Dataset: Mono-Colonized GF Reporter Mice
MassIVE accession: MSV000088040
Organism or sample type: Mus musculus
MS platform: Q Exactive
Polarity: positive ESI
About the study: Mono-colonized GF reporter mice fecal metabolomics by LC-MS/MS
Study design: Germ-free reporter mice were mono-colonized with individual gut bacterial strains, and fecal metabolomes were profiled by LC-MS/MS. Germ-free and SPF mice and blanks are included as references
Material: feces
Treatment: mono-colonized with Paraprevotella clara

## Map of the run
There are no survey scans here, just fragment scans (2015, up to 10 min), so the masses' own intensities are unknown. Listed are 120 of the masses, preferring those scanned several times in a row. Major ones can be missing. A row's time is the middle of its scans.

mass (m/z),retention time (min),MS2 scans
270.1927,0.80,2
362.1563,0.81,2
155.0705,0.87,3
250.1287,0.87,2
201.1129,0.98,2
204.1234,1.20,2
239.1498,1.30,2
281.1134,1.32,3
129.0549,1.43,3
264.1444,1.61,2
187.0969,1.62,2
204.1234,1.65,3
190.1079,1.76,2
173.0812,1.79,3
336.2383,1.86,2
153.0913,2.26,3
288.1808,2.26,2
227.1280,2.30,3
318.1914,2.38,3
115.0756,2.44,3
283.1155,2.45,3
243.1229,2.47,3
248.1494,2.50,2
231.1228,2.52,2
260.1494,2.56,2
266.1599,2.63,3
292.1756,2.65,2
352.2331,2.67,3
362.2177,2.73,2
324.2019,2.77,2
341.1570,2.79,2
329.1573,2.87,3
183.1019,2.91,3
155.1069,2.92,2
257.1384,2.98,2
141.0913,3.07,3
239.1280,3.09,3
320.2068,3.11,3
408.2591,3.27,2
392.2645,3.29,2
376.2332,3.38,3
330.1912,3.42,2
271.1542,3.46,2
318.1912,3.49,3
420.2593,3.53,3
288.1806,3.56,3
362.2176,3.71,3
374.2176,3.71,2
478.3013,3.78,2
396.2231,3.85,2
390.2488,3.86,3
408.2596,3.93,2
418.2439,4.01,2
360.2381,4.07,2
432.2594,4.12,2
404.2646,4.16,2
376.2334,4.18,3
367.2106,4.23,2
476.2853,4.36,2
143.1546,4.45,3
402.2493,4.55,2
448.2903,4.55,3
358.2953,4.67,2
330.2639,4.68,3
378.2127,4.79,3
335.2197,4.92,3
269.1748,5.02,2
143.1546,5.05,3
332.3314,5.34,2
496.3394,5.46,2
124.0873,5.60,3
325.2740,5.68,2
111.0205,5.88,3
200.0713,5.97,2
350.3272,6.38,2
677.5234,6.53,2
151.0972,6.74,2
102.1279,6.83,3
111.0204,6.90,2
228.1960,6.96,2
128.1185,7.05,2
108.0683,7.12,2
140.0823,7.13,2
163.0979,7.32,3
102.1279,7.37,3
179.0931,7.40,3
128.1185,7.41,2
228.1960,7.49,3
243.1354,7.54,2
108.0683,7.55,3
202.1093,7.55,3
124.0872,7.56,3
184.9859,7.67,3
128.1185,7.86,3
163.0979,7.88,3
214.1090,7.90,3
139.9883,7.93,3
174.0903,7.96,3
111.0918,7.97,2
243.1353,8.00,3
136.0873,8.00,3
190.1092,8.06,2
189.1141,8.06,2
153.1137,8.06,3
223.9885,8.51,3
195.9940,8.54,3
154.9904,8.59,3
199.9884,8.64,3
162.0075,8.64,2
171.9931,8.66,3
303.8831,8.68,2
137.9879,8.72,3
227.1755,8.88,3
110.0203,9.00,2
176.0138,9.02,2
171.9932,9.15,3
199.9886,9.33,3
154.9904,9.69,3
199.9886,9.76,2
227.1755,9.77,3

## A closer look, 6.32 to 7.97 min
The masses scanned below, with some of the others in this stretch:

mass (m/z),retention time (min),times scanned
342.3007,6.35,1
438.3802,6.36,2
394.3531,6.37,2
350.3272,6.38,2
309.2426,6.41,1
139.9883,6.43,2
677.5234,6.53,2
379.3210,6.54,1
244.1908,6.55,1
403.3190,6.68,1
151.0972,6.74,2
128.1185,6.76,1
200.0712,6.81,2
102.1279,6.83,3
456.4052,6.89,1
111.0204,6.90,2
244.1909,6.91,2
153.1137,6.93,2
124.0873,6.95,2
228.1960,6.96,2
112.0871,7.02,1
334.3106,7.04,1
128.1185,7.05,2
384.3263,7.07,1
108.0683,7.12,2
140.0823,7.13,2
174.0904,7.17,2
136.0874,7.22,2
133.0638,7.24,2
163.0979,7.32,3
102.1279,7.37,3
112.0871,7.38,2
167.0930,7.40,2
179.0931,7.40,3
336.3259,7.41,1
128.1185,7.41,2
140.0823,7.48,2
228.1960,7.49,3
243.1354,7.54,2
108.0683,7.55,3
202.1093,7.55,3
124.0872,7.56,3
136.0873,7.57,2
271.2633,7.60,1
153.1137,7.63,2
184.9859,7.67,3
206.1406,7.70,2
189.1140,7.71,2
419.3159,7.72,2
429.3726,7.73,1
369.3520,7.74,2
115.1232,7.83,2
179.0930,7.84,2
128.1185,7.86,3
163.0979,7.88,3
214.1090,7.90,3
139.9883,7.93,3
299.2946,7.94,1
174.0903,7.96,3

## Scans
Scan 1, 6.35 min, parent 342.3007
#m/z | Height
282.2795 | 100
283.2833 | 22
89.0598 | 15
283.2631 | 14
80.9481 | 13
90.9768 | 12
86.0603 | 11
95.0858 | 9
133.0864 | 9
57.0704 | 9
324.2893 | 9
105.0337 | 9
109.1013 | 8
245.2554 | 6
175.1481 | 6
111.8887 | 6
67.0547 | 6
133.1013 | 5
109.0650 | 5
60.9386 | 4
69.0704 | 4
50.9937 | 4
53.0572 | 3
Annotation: Likely formula C20H39NO3 ([M+H]+, ion C20H40NO3+).
Annotated peaks:
  57.0704: C4H9+
  67.0547: C5H7+
  69.0704: C5H9+
  86.0603: C4H8NO+
  95.0858: C7H11+
  105.0337: C7H5O+
  109.0650: C7H9O+
  109.1013: C8H13+
  133.1013: C10H13+
  175.1481: C13H19+
  282.2795: C18H36NO+ (loss of C2H4O2)
  283.2631: C18H35O2+ (loss of C2H5NO)
  324.2893: C20H38NO2+ (loss of H2O)

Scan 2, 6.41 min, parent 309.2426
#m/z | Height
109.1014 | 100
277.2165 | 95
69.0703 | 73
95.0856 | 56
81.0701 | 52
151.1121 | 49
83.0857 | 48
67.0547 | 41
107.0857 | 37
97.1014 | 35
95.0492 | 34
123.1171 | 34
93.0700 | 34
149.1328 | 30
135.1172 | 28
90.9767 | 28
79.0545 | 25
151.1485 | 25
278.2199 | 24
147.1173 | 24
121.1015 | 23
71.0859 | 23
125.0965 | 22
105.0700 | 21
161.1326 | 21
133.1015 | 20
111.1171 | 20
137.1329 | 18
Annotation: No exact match. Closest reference: FA 18:1;O methyl ester ([M+H-H2O]+ 295.2632), shifted by +13.9793 (+O -H2). Ion formula C19H33O3+. Probably CH2 oxidized to a carbonyl; the site is not known. The scaffold is a hypothesis.
Annotated peaks:
  67.0547: C5H7+
  69.0703: C5H9+
  71.0859: C5H11+
  79.0545: C6H7+
  81.0701: C6H9+
  83.0857: C6H11+
  93.0700: C7H9+
  95.0492: C6H7O+
  95.0856: C7H11+
  97.1014: C7H13+
  105.0700: C8H9+
  107.0857: C8H11+
  109.1014: C8H13+
  111.1171: C8H15+
  123.1171: C9H15+
  125.0965: C8H13O+
  133.1015: C10H13+
  135.1172: C10H15+
  137.1329: C10H17+
  147.1173: C11H15+
  149.1328: C11H17+
  151.1121: C10H15O+
  151.1485: C11H19+
  161.1326: C12H17+
  277.2165: C18H29O2+ (loss of CH4O)

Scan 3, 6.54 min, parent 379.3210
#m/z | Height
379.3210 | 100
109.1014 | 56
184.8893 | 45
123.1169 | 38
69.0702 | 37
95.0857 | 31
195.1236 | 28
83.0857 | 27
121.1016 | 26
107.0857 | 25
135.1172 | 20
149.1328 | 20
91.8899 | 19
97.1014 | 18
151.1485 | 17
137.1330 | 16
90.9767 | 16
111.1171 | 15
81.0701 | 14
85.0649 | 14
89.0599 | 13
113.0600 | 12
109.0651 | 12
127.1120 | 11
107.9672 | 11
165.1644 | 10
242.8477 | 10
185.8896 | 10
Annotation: Composition C24H43O3+; not identified further.
Annotated peaks:
  69.0702: C5H9+
  81.0701: C6H9+
  83.0857: C6H11+
  85.0649: C5H9O+
  95.0857: C7H11+
  97.1014: C7H13+
  107.0857: C8H11+
  109.0651: C7H9O+
  109.1014: C8H13+
  111.1171: C8H15+
  113.0600: C6H9O2+
  123.1169: C9H15+
  127.1120: C8H15O+
  135.1172: C10H15+
  137.1330: C10H17+
  149.1328: C11H17+
  151.1485: C11H19+
  165.1644: C12H21+
  379.3210: C24H43O3+ (precursor)

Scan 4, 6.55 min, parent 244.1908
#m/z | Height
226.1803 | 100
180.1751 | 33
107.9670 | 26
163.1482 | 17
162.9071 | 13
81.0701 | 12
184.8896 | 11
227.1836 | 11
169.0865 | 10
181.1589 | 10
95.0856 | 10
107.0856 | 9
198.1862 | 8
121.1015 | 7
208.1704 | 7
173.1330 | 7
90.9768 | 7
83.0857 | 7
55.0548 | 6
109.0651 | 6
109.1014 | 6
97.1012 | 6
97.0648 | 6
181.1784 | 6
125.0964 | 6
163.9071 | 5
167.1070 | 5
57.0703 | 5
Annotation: Likely formula C13H25NO3 ([M+H]+, ion C13H26NO3+). Class: Fatty Acyls.
Possible structures for C13H25NO3 [M+H]+ (probability):
  13-amino-13-oxotridecanoic acid, NC(=O)CCCCCCCCCCCC(=O)O (in silico) (21%)
  other (79%)
Annotated peaks:
  55.0548: C4H7+
  57.0703: C4H9+
  81.0701: C6H9+
  83.0857: C6H11+
  95.0856: C7H11+
  97.0648: C6H9O+
  97.1012: C7H13+
  107.0856: C8H11+
  109.0651: C7H9O+
  109.1014: C8H13+
  125.0964: C8H13O+
  163.1482: C12H19+
  167.1070: C10H15O2+
  173.1330: C13H17+
  180.1751: C12H22N+ (loss of CH2O2 + H2O)
  181.1589: C12H21O+ (loss of CH5NO2)
  198.1862: C12H24NO+ (loss of CH2O2)
  208.1704: C13H22NO+ (loss of 2 H2O)
  226.1803: C13H24NO2+ (loss of H2O)

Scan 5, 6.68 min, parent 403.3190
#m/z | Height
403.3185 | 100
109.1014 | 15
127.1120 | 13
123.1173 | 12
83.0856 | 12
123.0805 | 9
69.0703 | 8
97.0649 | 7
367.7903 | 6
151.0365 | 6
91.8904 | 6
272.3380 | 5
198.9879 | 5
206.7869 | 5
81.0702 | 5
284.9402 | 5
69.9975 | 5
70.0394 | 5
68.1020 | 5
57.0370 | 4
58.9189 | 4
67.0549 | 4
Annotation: Likely formula C24H44O3 ([M+Na]+, ion C24H44NaO3+). Another ion of the same compound would help confirm this.
Annotated peaks:
  67.0549: C5H7+
  69.0703: C5H9+
  81.0702: C6H9+
  83.0856: C6H11+
  97.0649: C6H9O+
  109.1014: C8H13+
  123.1173: C9H15+
  127.1120: C8H15O+
  151.0365: C6H8NaO3+
  403.3185: C24H44NaO3+ (precursor)

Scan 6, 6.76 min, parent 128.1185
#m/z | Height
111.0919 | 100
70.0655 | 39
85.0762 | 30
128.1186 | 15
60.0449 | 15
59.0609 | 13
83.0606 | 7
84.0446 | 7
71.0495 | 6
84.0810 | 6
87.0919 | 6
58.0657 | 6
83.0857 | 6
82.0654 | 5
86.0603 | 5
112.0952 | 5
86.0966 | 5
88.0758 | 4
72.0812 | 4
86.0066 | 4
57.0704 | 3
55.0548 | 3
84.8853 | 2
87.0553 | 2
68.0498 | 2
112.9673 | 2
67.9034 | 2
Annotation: Composition C6H14N3+; not identified further.
Possible structures for C6H13N3 [M+H]+ (probability):
  2-(2-methyl-4,5-dihydroimidazol-1-yl)ethanamine, CC1=NCCN1CCN (10%)
  other (90%)
Annotated peaks:
  58.0657: C3H8N+ (loss of C3H6N2)
  59.0609: C2H7N2+ (loss of C4H7N)
  70.0655: C4H8N+ (loss of C2H6N2)
  72.0812: C4H10N+ (loss of C2H4N2)
  82.0654: C5H8N+ (loss of CH6N2)
  83.0606: C4H7N2+ (loss of C2H7N)
  84.0810: C5H10N+ (loss of CH4N2)
  85.0762: C4H9N2+ (loss of C2H5N)
  86.0966: C5H12N+ (loss of CH2N2)
  87.0919: C4H11N2+ (loss of C2H3N)
  111.0919: C6H11N2+ (loss of NH3)
  128.1186: C6H14N3+ (precursor)

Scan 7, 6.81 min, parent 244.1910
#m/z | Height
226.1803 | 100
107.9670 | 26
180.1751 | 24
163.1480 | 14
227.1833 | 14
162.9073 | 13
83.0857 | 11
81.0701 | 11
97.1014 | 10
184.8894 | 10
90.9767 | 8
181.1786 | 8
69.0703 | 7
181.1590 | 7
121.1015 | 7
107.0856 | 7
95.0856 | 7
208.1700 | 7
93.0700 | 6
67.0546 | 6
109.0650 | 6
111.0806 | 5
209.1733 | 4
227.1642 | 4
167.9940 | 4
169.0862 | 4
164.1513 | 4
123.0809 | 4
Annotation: Likely formula C13H25NO3 ([M+H]+, ion C13H26NO3+). Class: Fatty Acyls.
Possible structures for C13H25NO3 [M+H]+ (probability):
  13-amino-13-oxotridecanoic acid, NC(=O)CCCCCCCCCCCC(=O)O (in silico) (13%)
  N-Undecanoylglycine, CCCCCCCCCCC(=O)NCC(=O)O (5%)
  other (82%)
Annotated peaks:
  67.0546: C5H7+
  69.0703: C5H9+
  81.0701: C6H9+
  83.0857: C6H11+
  93.0700: C7H9+
  95.0856: C7H11+
  97.1014: C7H13+
  107.0856: C8H11+
  109.0650: C7H9O+
  111.0806: C7H11O+
  163.1480: C12H19+
  180.1751: C12H22N+ (loss of CH2O2 + H2O)
  181.1590: C12H21O+ (loss of CH5NO2)
  208.1700: C13H22NO+ (loss of 2 H2O)
  226.1803: C13H24NO2+ (loss of H2O)
  227.1642: C13H23O3+ (loss of NH3)

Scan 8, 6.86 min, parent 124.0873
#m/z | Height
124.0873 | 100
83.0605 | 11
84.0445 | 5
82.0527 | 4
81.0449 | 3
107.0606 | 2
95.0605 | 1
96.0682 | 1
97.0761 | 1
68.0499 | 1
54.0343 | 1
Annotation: Composition C6H10N3+; not identified further.
Annotated peaks:
  54.0343: C3H4N+ (loss of C3H6N2)
  68.0499: C4H6N+ (loss of C2H4N2)
  81.0449: C4H5N2+ (loss of C2H5N)
  83.0605: C4H7N2+ (loss of C2H3N)
  95.0605: C5H7N2+ (loss of CH3N)
  97.0761: C5H9N2+ (loss of HCN)
  107.0606: C6H7N2+ (loss of NH3)
  124.0873: C6H10N3+ (precursor)

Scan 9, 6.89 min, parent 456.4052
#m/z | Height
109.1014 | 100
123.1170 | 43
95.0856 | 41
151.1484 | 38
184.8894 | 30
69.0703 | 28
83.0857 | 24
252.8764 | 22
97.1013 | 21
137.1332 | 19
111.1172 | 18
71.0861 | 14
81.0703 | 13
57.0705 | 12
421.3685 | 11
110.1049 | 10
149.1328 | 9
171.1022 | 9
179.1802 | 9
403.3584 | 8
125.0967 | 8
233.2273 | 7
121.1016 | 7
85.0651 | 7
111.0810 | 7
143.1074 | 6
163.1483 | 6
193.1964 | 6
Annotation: Likely formula C27H50O4 ([M+NH4]+, ion C27H54NO4+).
Annotated peaks:
  57.0705: C4H9+
  69.0703: C5H9+
  71.0861: C5H11+
  81.0703: C6H9+
  83.0857: C6H11+
  85.0651: C5H9O+
  95.0856: C7H11+
  97.1013: C7H13+
  109.1014: C8H13+
  111.0810: C7H11O+
  111.1172: C8H15+
  123.1170: C9H15+
  125.0967: C8H13O+
  137.1332: C10H17+
  143.1074: C8H15O2+
  149.1328: C11H17+
  151.1484: C11H19+
  163.1483: C12H19+
  171.1022: C9H15O3+
  179.1802: C13H23+
  193.1964: C14H25+
  233.2273: C17H29+
  403.3584: C27H47O2+ (loss of 2 H2O + NH3)
  421.3685: C27H49O3+ (loss of H2O + NH3)

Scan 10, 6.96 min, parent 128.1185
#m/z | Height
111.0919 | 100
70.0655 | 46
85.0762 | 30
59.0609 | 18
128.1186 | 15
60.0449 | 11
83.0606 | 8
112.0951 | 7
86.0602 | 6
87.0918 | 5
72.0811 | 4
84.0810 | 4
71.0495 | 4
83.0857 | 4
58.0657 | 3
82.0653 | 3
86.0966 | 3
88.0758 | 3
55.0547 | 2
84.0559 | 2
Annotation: Composition C6H14N3+; not identified further.
Possible structures for C6H13N3 [M+H]+ (probability):
  2-(2-methyl-4,5-dihydroimidazol-1-yl)ethanamine, CC1=NCCN1CCN (10%)
  other (90%)
Annotated peaks:
  59.0609: C2H7N2+ (loss of C4H7N)
  70.0655: C4H8N+ (loss of C2H6N2)
  72.0811: C4H10N+ (loss of C2H4N2)
  83.0606: C4H7N2+ (loss of C2H7N)
  84.0810: C5H10N+ (loss of CH4N2)
  85.0762: C4H9N2+ (loss of C2H5N)
  87.0918: C4H11N2+ (loss of C2H3N)
  111.0919: C6H11N2+ (loss of NH3)
  128.1186: C6H14N3+ (precursor)

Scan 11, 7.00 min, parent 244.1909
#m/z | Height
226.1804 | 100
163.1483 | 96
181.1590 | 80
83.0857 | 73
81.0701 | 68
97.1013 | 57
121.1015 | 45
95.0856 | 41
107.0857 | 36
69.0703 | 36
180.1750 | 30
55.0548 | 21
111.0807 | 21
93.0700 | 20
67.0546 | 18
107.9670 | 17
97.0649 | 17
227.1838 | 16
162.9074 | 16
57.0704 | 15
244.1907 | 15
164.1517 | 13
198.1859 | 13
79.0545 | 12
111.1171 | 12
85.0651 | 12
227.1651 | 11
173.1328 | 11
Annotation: Composition C13H26NO3+; not identified further. Class: Fatty Acyls.
Annotated peaks:
  55.0548: C4H7+
  57.0704: C4H9+
  67.0546: C5H7+
  69.0703: C5H9+
  79.0545: C6H7+
  81.0701: C6H9+
  83.0857: C6H11+
  85.0651: C5H9O+
  93.0700: C7H9+
  95.0856: C7H11+
  97.0649: C6H9O+
  97.1013: C7H13+
  107.0857: C8H11+
  111.0807: C7H11O+
  111.1171: C8H15+
  163.1483: C12H19+
  173.1328: C13H17+
  180.1750: C12H22N+ (loss of CH2O2 + H2O)
  181.1590: C12H21O+ (loss of CH5NO2)
  198.1859: C12H24NO+ (loss of CH2O2)
  226.1804: C13H24NO2+ (loss of H2O)
  227.1651: C13H23O3+ (loss of NH3)
  244.1907: C13H26NO3+ (precursor)

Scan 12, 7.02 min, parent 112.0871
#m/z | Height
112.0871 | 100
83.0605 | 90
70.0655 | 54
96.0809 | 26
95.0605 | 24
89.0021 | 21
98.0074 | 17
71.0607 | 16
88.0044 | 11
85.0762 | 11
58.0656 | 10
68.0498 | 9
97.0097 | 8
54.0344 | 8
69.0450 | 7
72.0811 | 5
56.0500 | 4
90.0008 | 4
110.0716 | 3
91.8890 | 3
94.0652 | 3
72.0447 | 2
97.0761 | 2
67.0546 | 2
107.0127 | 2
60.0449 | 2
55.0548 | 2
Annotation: Likely formula C5H9N3 ([M+H]+, ion C5H10N3+).
Annotated peaks:
  54.0344: C3H4N+ (loss of C2H6N2)
  56.0500: C3H6N+ (loss of C2H4N2)
  58.0656: C3H8N+ (loss of C2H2N2)
  68.0498: C4H6N+ (loss of CH4N2)
  69.0450: C3H5N2+ (loss of C2H5N)
  70.0655: C4H8N+ (loss of CH2N2)
  71.0607: C3H7N2+ (loss of C2H3N)
  72.0811: C4H10N+ (loss of CN2)
  83.0605: C4H7N2+ (loss of CH3N)
  85.0762: C4H9N2+ (loss of HCN)
  95.0605: C5H7N2+ (loss of NH3)
  112.0871: C5H10N3+ (precursor)

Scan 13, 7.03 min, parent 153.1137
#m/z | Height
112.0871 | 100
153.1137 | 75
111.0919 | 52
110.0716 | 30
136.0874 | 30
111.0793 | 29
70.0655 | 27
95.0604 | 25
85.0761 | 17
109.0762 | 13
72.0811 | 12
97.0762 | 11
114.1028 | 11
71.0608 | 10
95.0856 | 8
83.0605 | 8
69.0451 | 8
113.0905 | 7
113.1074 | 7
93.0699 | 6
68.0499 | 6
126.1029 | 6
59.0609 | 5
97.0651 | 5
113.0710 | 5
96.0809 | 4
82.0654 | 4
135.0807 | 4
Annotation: Composition C7H13N4+; not identified further.
Annotated peaks:
  59.0609: C2H7N2+ (loss of C5H6N2)
  68.0499: C4H6N+ (loss of C3H7N3)
  69.0451: C3H5N2+ (loss of C4H8N2)
  70.0655: C4H8N+ (loss of C3H5N3)
  71.0608: C3H7N2+ (loss of C4H6N2)
  72.0811: C4H10N+ (loss of C3H3N3)
  82.0654: C5H8N+ (loss of C2H5N3)
  83.0605: C4H7N2+ (loss of C3H6N2)
  85.0761: C4H9N2+ (loss of C3H4N2)
  95.0604: C5H7N2+ (loss of C2H6N2)
  96.0809: C6H10N+ (loss of CH3N3)
  97.0762: C5H9N2+ (loss of C2H4N2)
  109.0762: C6H9N2+ (loss of CH4N2)
  110.0716: C5H8N3+ (loss of C2H5N)
  111.0919: C6H11N2+ (loss of CH2N2)
  112.0871: C5H10N3+ (loss of C2H3N)
  113.1074: C6H13N2+ (loss of CN2)
  114.1028: C5H12N3+ (loss of C2HN)
  126.1029: C6H12N3+ (loss of HCN)
  136.0874: C7H10N3+ (loss of NH3)
  153.1137: C7H13N4+ (precursor)

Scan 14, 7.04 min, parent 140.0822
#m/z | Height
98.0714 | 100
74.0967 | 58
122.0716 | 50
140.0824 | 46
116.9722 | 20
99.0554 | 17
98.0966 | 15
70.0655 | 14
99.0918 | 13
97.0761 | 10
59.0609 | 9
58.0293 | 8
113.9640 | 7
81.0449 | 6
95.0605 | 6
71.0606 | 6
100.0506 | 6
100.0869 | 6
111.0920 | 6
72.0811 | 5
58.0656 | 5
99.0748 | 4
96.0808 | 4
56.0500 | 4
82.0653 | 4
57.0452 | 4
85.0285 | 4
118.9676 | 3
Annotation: Likely formula C6H9N3O ([M+H]+, ion C6H10N3O+).
Annotated peaks:
  56.0500: C3H6N+ (loss of C3H4N2O)
  58.0293: C2H4NO+ (loss of C4H6N2)
  58.0656: C3H8N+ (loss of C3H2N2O)
  59.0609: C2H7N2+ (loss of C4H3NO)
  70.0655: C4H8N+ (loss of C2H2N2O)
  71.0606: C3H7N2+ (loss of C3H3NO)
  72.0811: C4H10N+ (loss of C2N2O)
  81.0449: C4H5N2+ (loss of C2H5NO)
  82.0653: C5H8N+ (loss of CH2N2O)
  95.0605: C5H7N2+ (loss of CH3NO)
  97.0761: C5H9N2+ (loss of HNCO)
  98.0714: C4H8N3+ (loss of C2H2O)
  99.0554: C4H7N2O+ (loss of C2H3N)
  100.0506: C3H6N3O+ (loss of C3H4)
  122.0716: C6H8N3+ (loss of H2O)
  140.0824: C6H10N3O+ (precursor)

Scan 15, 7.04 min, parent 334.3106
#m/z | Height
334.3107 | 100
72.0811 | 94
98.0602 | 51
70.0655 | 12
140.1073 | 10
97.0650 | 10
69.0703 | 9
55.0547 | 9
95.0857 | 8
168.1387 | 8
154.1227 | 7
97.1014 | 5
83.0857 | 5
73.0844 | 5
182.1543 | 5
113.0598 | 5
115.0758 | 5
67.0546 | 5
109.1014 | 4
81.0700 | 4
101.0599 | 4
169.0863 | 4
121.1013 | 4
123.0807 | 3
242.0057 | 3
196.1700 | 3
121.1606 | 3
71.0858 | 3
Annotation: Composition C22H40NO+; not identified further. Class: Pyrrolidines.
Annotated peaks:
  55.0547: C4H7+
  67.0546: C5H7+
  69.0703: C5H9+
  70.0655: C4H8N+
  72.0811: C4H10N+
  81.0700: C6H9+
  83.0857: C6H11+
  95.0857: C7H11+
  97.0650: C6H9O+
  97.1014: C7H13+
  98.0602: C5H8NO+
  109.1014: C8H13+
  140.1073: C8H14NO+
  154.1227: C9H16NO+
  168.1387: C10H18NO+
  182.1543: C11H20NO+
  334.3107: C22H40NO+ (precursor)

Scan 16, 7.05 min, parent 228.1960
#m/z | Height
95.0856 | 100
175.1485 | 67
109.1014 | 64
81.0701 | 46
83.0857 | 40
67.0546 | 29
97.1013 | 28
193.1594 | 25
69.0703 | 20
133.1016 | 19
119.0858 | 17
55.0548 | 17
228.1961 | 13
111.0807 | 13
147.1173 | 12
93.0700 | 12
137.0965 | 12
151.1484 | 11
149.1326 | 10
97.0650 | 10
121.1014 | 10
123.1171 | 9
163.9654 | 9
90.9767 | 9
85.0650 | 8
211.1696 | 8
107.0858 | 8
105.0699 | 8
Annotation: Composition C13H26NO2+; not identified further. Class: Fatty Acyls.
Annotated peaks:
  55.0548: C4H7+
  67.0546: C5H7+
  69.0703: C5H9+
  81.0701: C6H9+
  83.0857: C6H11+
  85.0650: C5H9O+
  93.0700: C7H9+
  95.0856: C7H11+
  97.0650: C6H9O+
  97.1013: C7H13+
  105.0699: C8H9+
  107.0858: C8H11+
  109.1014: C8H13+
  111.0807: C7H11O+
  119.0858: C9H11+
  123.1171: C9H15+
  133.1016: C10H13+
  147.1173: C11H15+
  149.1326: C11H17+
  151.1484: C11H19+ (loss of C2H7NO2)
  175.1485: C13H19+ (loss of 2 H2O + NH3)
  193.1594: C13H21O+ (loss of H2O + NH3)
  211.1696: C13H23O2+ (loss of NH3)
  228.1961: C13H26NO2+ (precursor)

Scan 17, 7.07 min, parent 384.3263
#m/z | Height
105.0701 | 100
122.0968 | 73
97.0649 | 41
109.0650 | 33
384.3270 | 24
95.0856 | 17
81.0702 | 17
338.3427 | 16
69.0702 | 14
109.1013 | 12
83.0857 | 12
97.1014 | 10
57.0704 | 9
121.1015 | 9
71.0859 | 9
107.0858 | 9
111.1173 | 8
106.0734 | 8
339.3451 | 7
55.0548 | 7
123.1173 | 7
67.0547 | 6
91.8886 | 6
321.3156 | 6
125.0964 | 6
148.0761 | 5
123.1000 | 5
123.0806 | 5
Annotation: C26H41NO, [M+H]+: FA 18:2 amide of phenethylamine or an isomer (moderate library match). Compound class: N-acyl amide.
Annotated peaks:
  81.0702: C6H9+
  83.0857: C6H11+
  95.0856: C7H11+
  97.0649: C6H9O+
  97.1014: C7H13+
  105.0701: C8H9+
  107.0858: C8H11+
  109.1013: C8H13+
  111.1173: C8H15+
  122.0968: C8H12N+
  123.1173: C9H15+
  148.0761: C9H10NO+
  384.3270: C26H42NO+ (precursor)

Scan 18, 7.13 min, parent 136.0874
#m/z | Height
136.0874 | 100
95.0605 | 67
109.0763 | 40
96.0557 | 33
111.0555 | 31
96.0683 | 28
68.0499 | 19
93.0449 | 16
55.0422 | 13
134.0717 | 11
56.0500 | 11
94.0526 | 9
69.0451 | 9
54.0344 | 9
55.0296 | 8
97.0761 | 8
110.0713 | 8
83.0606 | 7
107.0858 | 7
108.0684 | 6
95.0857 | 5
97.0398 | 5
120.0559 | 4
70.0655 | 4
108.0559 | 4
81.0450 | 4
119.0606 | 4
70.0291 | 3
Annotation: Composition C7H10N3+; not identified further.
Annotated peaks:
  54.0344: C3H4N+ (loss of C4H6N2)
  55.0296: C2H3N2+ (loss of C5H7N)
  56.0500: C3H6N+ (loss of C4H4N2)
  68.0499: C4H6N+ (loss of C3H4N2)
  69.0451: C3H5N2+ (loss of C4H5N)
  70.0655: C4H8N+ (loss of C3H2N2)
  81.0450: C4H5N2+ (loss of C3H5N)
  83.0606: C4H7N2+ (loss of C3H3N)
  93.0449: C5H5N2+ (loss of C2H5N)
  94.0526: C5H6N2+•
  95.0605: C5H7N2+ (loss of C2H3N)
  96.0557: C4H6N3+ (loss of C3H4)
  97.0761: C5H9N2+ (loss of C2HN)
  108.0559: C5H6N3+ (loss of C2H4)
  109.0763: C6H9N2+ (loss of HCN)
  110.0713: C5H8N3+ (loss of C2H2)
  119.0606: C7H7N2+ (loss of NH3)
  120.0559: C6H6N3+ (loss of CH4)
  136.0874: C7H10N3+ (precursor)

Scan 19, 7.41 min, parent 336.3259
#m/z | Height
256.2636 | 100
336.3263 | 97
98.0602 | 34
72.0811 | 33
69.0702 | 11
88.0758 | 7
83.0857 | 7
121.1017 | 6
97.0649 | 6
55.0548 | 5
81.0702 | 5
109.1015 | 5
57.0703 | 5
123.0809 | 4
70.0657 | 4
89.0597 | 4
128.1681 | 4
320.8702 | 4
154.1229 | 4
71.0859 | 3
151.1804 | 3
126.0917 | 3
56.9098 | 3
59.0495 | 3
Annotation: Composition C22H42NO+; not identified further.
Annotated peaks:
  55.0548: C4H7+
  57.0703: C4H9+
  69.0702: C5H9+
  70.0657: C4H8N+
  72.0811: C4H10N+
  81.0702: C6H9+
  83.0857: C6H11+
  88.0758: C4H10NO+
  97.0649: C6H9O+
  98.0602: C5H8NO+
  109.1015: C8H13+
  256.2636: C16H34NO+ (loss of C6H8)
  336.3263: C22H42NO+ (precursor)

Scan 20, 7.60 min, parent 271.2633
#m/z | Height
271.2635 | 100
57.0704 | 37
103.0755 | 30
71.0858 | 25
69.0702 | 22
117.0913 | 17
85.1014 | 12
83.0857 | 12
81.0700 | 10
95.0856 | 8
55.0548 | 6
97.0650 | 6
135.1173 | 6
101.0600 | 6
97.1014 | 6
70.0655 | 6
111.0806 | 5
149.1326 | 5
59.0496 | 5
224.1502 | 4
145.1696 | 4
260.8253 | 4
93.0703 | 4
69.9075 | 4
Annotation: Fragments with one fitting formula: 117.0913 C6H13O2+, 103.0755 C5H11O2+, 101.0600 C5H9O2+, 97.1014 C7H13+, 85.1014 C6H13+, 83.0857 C6H11+, 71.0858 C5H11+, 70.0655 C4H8N+, 69.0702 C5H9+, 59.0496 C3H7O+, 57.0704 C4H9+, 55.0548 C4H7+.

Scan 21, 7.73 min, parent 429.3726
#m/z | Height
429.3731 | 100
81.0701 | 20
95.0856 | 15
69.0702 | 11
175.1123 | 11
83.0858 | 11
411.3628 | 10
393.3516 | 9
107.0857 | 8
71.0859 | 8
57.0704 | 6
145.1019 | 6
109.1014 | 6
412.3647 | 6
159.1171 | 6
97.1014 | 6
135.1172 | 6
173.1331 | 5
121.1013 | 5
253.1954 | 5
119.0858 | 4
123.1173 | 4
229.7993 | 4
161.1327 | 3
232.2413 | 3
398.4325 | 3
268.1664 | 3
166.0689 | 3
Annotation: Likely formula C29H48O2 ([M+H]+, ion C29H49O2+). Class: Steroids and steroid derivatives.
Possible structures for C29H48O2 [M+H]+ (probability):
  CCC(CCC(C)C1CCC2C3C(=O)C=C4CC(O)CCC4(C)C3CCC12C)C(C)C (46%)
  Stigmastane-3,6-dione, CCC(CCC(C)C1CCC2C3CC(=O)C4CC(=O)CCC4(C)C3CCC12C)C(C)C (8%)
  CCC(CCC(C)C1CCC2C3C(C=O)=C4CC(O)CCC4(C)C3CCC12C)C(C)C (4%)
  CCC(CCC(C)C1CCC2C3C(=O)C(=O)C4CCCCC4(C)C3CCC12C)C(C)C (3%)
  other (39%)
Annotated peaks:
  57.0704: C4H9+
  69.0702: C5H9+
  71.0859: C5H11+
  81.0701: C6H9+
  83.0858: C6H11+
  95.0856: C7H11+
  97.1014: C7H13+
  107.0857: C8H11+
  109.1014: C8H13+
  119.0858: C9H11+
  123.1173: C9H15+
  135.1172: C10H15+
  145.1019: C11H13+
  159.1171: C12H15+
  161.1327: C12H17+
  173.1331: C13H17+
  175.1123: C12H15O+
  393.3516: C29H45+ (loss of 2 H2O)
  411.3628: C29H47O+ (loss of H2O)
  429.3731: C29H49O2+ (precursor)

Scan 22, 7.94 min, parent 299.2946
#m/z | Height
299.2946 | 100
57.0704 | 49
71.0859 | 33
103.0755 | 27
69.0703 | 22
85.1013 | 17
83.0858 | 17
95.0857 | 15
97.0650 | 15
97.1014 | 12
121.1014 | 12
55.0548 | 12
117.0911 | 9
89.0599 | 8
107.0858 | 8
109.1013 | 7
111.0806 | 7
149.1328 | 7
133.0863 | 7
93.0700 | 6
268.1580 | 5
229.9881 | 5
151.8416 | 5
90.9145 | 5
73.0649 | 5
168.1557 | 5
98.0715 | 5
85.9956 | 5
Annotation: Likely formula C19H38O2 ([M+H]+, ion C19H39O2+).
Annotated peaks:
  55.0548: C4H7+
  57.0704: C4H9+
  69.0703: C5H9+
  71.0859: C5H11+
  73.0649: C4H9O+
  83.0858: C6H11+
  85.1013: C6H13+
  93.0700: C7H9+
  95.0857: C7H11+
  97.0650: C6H9O+
  97.1014: C7H13+
  103.0755: C5H11O2+
  107.0858: C8H11+
  109.1013: C8H13+
  111.0806: C7H11O+
  117.0911: C6H13O2+
  149.1328: C11H17+
  299.2946: C19H39O2+ (precursor)

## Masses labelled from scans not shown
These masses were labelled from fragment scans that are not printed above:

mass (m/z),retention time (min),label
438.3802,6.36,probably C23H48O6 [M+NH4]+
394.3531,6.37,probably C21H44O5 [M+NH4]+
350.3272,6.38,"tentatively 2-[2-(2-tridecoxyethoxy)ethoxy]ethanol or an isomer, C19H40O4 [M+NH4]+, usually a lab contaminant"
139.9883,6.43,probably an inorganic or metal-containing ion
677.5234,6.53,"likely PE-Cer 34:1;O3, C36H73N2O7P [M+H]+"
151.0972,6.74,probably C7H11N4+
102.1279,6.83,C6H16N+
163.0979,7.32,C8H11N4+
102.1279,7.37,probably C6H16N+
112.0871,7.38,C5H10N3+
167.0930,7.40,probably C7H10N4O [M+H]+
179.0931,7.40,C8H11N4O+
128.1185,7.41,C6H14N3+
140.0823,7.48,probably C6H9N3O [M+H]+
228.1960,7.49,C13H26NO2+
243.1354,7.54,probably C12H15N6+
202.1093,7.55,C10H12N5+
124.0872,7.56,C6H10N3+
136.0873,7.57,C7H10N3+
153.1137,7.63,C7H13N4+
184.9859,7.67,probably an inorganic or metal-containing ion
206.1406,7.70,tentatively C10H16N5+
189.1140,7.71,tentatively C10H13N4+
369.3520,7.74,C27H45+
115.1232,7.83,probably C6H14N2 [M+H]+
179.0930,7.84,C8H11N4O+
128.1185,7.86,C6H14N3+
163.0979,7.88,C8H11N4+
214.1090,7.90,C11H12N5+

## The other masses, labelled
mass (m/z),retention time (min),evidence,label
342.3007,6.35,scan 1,probably C20H39NO3 [M+H]+
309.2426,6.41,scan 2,C19H33O3+
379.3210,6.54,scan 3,C24H43O3+
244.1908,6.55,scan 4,probably C13H25NO3 [M+H]+
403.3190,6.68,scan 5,probably C24H44O3 [M+Na]+
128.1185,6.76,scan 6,C6H14N3+
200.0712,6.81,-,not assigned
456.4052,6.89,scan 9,probably C27H50O4 [M+NH4]+
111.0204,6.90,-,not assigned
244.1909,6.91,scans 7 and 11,probably C13H25NO3 [M+H]+
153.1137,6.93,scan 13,C7H13N4+
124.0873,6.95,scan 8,C6H10N3+
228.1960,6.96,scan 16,C13H26NO2+
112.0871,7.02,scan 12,probably C5H9N3 [M+H]+
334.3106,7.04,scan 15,C22H40NO+
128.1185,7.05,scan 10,C6H14N3+
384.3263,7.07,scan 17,"tentatively FA 18:2 amide of phenethylamine or an isomer, C26H41NO [M+H]+"
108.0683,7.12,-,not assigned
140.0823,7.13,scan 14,probably C6H9N3O [M+H]+
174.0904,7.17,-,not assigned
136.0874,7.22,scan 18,C7H10N3+
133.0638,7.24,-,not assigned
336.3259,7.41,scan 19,C22H42NO+
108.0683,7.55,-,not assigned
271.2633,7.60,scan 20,not assigned
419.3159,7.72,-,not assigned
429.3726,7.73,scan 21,probably C29H48O2 [M+H]+
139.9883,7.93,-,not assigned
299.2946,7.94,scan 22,probably C19H38O2 [M+H]+
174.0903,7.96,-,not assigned